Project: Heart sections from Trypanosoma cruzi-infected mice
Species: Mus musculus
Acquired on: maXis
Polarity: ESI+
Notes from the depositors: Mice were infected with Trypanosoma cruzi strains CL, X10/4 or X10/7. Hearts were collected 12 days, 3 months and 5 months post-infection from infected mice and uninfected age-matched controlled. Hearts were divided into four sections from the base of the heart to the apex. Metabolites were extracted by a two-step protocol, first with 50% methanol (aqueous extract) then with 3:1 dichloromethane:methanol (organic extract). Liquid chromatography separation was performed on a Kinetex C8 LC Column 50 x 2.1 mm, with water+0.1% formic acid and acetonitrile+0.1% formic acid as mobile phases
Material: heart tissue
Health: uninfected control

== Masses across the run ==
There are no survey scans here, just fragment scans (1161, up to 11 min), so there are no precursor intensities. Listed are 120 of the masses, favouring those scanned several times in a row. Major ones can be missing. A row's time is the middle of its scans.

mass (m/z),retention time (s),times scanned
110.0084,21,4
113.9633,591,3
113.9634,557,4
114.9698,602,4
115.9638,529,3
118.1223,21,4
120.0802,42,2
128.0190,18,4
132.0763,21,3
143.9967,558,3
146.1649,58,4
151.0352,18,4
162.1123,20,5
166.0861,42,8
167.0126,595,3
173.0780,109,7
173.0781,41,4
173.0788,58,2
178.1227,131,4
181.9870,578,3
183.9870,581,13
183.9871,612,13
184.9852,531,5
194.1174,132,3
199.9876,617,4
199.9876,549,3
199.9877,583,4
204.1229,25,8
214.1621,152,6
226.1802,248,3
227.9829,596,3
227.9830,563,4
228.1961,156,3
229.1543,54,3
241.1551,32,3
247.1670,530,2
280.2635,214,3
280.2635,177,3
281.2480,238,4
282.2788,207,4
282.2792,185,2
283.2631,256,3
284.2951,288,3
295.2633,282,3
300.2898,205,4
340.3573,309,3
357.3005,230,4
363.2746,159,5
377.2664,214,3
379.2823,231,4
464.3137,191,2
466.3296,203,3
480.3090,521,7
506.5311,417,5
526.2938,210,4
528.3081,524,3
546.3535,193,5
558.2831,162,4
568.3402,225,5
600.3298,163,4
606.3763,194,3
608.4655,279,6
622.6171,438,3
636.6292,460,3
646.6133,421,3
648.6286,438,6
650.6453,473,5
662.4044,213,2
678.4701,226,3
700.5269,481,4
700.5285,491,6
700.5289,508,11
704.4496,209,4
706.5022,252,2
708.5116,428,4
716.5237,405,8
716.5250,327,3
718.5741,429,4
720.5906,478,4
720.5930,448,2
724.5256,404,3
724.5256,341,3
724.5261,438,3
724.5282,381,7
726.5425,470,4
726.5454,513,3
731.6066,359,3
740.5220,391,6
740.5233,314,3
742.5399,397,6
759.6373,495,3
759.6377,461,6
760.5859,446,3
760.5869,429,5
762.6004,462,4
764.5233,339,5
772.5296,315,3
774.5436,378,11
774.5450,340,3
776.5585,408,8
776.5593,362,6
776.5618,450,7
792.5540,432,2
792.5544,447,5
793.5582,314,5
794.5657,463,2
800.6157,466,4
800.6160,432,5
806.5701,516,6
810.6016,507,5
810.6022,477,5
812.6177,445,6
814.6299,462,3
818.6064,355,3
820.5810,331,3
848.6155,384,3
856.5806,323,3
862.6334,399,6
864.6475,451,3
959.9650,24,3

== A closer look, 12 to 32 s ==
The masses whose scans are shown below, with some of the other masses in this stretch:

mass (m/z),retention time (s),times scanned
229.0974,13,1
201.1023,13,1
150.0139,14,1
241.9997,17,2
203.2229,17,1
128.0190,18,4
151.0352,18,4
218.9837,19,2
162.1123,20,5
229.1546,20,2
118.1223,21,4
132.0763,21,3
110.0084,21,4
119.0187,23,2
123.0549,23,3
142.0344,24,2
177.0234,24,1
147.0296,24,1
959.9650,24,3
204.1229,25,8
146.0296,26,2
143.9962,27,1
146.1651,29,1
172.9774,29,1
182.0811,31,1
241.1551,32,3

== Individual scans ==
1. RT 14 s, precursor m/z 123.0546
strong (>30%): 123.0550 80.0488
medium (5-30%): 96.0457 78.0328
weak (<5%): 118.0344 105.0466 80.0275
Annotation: Likely Nicotinamide, NC(=O)c1cccnc1 (C6H6N2O, [M+H]+). Likely class: Pyridines and derivatives. A better scan would help confirm this.
Peaks: m/z 78.0328 C5H4N+ | m/z 80.0488 C5H6N+ | m/z 123.0550 C6H7N2O+ precursor
Ranked candidates for C6H6N2O [M+H]+: 0.84 Nicotinamide, NC(=O)c1cccnc1 | 0.16 other

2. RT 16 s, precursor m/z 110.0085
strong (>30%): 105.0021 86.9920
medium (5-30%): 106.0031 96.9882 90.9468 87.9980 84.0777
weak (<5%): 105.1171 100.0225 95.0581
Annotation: Probably not a sample metabolite as such: magnesium adduct ion, MgC3H4NO2+.

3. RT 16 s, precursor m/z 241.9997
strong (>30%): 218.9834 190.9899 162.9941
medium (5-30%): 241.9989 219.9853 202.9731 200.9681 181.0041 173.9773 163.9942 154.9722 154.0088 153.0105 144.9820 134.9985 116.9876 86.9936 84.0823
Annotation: Reads as inorganic or metal-containing ion. A better scan would help confirm this.

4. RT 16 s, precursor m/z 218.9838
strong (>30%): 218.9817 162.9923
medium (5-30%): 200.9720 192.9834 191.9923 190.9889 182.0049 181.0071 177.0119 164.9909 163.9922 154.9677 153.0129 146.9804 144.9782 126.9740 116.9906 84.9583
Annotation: Ion formula probably C11H4ClO3+. A better scan would help confirm this. Some main peaks are unassigned, so the spectrum may be mixed.

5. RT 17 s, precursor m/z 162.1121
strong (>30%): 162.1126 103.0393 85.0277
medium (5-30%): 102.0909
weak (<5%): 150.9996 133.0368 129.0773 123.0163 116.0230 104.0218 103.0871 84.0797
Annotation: Composition C7H16NO3+; not identified further.
Peaks: m/z 85.0277 C4H5O2+ | m/z 102.0909 C5H12NO+ | m/z 103.0393 C4H7O3+ | m/z 162.1126 C7H16NO3+ precursor

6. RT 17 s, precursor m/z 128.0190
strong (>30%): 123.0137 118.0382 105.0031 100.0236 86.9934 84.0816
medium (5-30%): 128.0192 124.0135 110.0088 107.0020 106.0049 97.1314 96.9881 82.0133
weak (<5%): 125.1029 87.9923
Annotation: Probably not a sample metabolite as such: magnesium adduct ion, MgC3H6NO3+.

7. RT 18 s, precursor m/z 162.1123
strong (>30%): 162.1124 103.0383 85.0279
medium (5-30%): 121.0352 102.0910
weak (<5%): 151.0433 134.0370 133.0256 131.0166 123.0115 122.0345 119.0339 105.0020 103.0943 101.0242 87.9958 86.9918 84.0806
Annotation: Composition C7H16NO3+; not identified further.
Peaks: m/z 85.0279 C4H5O2+ | m/z 102.0910 C5H12NO+ | m/z 103.0383 C4H7O3+ | m/z 162.1124 C7H16NO3+ precursor

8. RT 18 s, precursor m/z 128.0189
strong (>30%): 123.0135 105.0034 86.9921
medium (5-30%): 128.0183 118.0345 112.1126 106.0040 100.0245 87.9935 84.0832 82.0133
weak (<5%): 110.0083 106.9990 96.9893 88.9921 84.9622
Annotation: Probably not a sample metabolite as such: magnesium adduct ion, MgC3H6NO3+.

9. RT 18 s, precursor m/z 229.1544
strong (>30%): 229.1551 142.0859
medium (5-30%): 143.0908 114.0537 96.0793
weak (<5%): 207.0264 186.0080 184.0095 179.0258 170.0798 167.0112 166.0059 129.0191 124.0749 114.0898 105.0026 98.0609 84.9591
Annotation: [M]+ of C11H21N2O3; best candidate, uncertain: Tmap, CC(C(=O)N1CCCC1C(=O)[O-])[N+](C)(C)C.
Peaks: m/z 96.0793 C6H10N+ | m/z 98.0609 C5H8NO+ | m/z 114.0537 C5H8NO2+ | m/z 114.0898 C6H12NO+ | m/z 124.0749 C7H10NO+ | m/z 142.0859 C7H12NO2+ | m/z 229.1551 C11H21N2O3+ precursor
Ranked candidates: 0.67 Tmap, CC(C(=O)N1CCCC1C(=O)[O-])[N+](C)(C)C as [M]+ | 0.03 C[N+](C)(C)CCC(=O)N1CCCC1C(=O)O as [M]+ (in silico) | 0.30 other

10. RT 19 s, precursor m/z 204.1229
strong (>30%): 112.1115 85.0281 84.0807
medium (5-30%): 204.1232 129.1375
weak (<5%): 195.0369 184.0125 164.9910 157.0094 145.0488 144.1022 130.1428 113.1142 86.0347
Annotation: Composition C9H18NO4+; not identified further.
Peaks: m/z 84.0807 C5H10N+ | m/z 85.0281 C4H5O2+ | m/z 112.1115 C7H14N+ | m/z 144.1022 C7H14NO2+ | m/z 204.1232 C9H18NO4+ precursor

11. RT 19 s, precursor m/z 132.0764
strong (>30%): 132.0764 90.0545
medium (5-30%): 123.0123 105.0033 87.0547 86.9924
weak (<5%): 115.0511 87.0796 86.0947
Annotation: [M+H]+, C4H9N3O2, CN(CC(=O)O)C(=N)N, Creatine [level 2]. Compound class: Organic acids and derivatives / Carboxylic acids and derivatives.
Peaks: m/z 87.0547 C3H7N2O+ | m/z 90.0545 C3H8NO2+ | m/z 132.0764 C4H10N3O2+ precursor

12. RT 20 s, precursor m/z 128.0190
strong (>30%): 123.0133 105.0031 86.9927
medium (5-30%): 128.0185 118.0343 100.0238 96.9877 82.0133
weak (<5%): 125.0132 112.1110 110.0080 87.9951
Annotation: Probably not a sample metabolite as such: magnesium adduct ion, MgC3H6NO3+.

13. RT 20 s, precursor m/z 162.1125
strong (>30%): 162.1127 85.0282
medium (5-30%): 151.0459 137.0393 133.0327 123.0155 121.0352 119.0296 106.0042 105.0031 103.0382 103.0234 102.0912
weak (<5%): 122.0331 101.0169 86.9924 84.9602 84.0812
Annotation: Composition C7H16NO3+; not identified further. A better scan would help confirm this.

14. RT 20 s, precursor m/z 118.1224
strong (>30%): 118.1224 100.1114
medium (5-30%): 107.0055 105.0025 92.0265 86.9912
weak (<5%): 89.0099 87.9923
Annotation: Composition C6H16NO+; not identified further. A better scan would help confirm this.

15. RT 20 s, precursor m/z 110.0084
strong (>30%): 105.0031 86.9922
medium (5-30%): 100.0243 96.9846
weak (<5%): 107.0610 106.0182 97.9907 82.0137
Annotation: Probably not a sample metabolite as such: magnesium adduct ion, MgC3H4NO2+.

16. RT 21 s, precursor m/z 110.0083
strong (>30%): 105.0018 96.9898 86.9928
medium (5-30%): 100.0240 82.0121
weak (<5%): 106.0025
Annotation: Probably not a sample metabolite as such: magnesium adduct ion, MgC3H4NO2+.

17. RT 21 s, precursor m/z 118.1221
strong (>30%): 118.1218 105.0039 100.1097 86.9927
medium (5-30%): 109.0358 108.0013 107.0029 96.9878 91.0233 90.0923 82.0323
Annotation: Composition C6H16NO+; not identified further. A better scan would help confirm this. Some main peaks are unassigned, so the spectrum may be mixed.

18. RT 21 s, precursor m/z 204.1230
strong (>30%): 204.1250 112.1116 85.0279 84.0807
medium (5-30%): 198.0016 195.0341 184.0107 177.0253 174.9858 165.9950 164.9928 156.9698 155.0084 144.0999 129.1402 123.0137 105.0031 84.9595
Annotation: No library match. Candidate ion formulas, none certain: C9H18NO4+, score 0.11. Fragments with one fitting formula: 112.1116 C7H14N+, 85.0279 C4H5O2+, 84.0807 C5H10N+. Often a marker: 84.0807 (lysine or pipecolate immonium); isomers are possible.

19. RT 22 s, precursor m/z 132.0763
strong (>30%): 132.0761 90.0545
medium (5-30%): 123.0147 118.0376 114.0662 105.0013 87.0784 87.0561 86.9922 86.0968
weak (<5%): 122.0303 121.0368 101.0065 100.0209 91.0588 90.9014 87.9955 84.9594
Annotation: Likely Creatine, CN(CC(=O)O)C(=N)N (C4H9N3O2, [M+H]+). Likely class: Carboxylic acids and derivatives.
Peaks: m/z 87.0561 C3H7N2O+ | m/z 90.0545 C3H8NO2+ | m/z 114.0662 C4H8N3O+ | m/z 132.0761 C4H10N3O2+ precursor
Ranked candidates for C4H9N3O2 [M+H]+: 0.70 Creatine, CN(CC(=O)O)C(=N)N | 0.05 2-carbamimidamidopropanoic acid, CC(NC(=N)N)C(=O)O | 0.25 other

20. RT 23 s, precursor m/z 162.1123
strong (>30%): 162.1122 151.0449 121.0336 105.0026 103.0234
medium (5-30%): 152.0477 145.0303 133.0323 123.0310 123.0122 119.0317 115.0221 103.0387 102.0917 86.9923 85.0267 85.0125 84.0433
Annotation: Composition C7H16NO3+; not identified further. Some main peaks are unassigned, so the spectrum may be mixed.

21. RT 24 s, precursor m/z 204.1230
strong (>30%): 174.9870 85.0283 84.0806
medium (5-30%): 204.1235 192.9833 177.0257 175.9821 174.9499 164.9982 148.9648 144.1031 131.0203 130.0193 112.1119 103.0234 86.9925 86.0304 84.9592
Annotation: Composition C9H18NO4+; not identified further.

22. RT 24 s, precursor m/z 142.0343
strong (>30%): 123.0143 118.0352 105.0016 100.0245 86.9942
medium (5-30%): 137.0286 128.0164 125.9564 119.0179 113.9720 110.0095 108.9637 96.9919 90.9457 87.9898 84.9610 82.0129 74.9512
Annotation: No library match. Formula: undetermined. Losses from the precursor: C2H2O to 100.0245, C2H4O2 to 82.0129.

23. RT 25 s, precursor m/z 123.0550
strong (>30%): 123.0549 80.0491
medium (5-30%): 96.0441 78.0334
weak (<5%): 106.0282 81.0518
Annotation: C6H6N2O, seen as [M+H]+; assigned to Nicotinamide, NC(=O)c1cccnc1. Likely class: Pyridines and derivatives.
Peaks: m/z 78.0334 C5H4N+ | m/z 80.0491 C5H6N+ | m/z 96.0441 C5H6NO+ | m/z 106.0282 C6H4NO+ | m/z 123.0549 C6H7N2O+ precursor
Ranked candidates for C6H6N2O [M+H]+: 0.91 Nicotinamide, NC(=O)c1cccnc1 | 0.09 other

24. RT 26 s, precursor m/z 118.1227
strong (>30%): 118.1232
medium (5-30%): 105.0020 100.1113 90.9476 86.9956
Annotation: Likely formula C6H15NO ([M+H]+, ion C6H16NO+).

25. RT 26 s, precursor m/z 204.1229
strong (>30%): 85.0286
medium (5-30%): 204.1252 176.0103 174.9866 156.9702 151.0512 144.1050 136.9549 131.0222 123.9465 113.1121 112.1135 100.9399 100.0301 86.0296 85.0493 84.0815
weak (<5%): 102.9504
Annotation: Composition C9H18NO4+; not identified further.
Peaks: m/z 84.0815 C5H10N+ | m/z 85.0286 C4H5O2+

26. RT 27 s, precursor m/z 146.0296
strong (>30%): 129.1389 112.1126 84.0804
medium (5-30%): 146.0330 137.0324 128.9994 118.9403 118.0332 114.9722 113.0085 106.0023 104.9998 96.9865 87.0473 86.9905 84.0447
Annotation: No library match. Formula: undetermined.

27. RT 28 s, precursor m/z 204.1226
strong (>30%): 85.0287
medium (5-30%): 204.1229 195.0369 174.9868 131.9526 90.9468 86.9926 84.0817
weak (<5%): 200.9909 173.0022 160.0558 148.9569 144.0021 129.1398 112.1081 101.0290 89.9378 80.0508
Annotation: Composition C9H18NO4+; not identified further.
Peaks: m/z 84.0817 C5H10N+ | m/z 85.0287 C4H5O2+ | m/z 204.1229 C9H18NO4+ precursor

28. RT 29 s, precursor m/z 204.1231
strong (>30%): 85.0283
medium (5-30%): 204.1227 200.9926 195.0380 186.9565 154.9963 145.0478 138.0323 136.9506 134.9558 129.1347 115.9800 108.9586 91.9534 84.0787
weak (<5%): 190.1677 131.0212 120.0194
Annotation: Composition C9H18NO4+; not identified further.
Peaks: m/z 85.0283 C4H5O2+ | m/z 145.0478 C6H9O4+ | m/z 204.1227 C9H18NO4+ precursor

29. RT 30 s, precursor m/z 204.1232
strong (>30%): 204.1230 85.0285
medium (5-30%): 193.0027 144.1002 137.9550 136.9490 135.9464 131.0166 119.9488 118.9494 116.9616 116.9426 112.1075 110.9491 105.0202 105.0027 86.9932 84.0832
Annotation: Composition C9H18NO4+; not identified further.

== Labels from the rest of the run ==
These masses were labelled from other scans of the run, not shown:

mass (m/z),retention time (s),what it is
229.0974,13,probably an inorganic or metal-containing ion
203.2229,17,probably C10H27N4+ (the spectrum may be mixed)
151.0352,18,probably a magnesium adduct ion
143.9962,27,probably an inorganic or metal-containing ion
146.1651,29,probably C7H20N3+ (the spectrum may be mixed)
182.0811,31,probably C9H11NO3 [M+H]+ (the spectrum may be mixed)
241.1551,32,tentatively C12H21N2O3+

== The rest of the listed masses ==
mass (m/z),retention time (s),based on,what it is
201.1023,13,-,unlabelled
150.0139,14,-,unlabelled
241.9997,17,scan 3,probably an inorganic or metal-containing ion
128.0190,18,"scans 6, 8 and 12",probably a magnesium adduct ion
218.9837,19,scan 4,tentatively C11H4ClO3+ (the spectrum may be mixed)
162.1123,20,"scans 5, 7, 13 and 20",C7H16NO3+
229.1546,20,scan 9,"tentatively Tmap, C11H21N2O3 [M]+"
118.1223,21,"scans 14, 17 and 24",probably C6H15NO [M+H]+
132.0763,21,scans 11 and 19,"putatively Creatine, C4H9N3O2 [M+H]+"
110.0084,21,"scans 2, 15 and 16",probably a magnesium adduct ion
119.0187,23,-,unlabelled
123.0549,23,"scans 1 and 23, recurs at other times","likely Nicotinamide, C6H6N2O [M+H]+ (perhaps background, or a peak's tail)"
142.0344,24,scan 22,unlabelled
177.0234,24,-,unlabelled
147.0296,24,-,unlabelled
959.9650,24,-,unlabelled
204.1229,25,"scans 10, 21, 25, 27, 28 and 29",C9H18NO4+
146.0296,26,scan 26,unlabelled
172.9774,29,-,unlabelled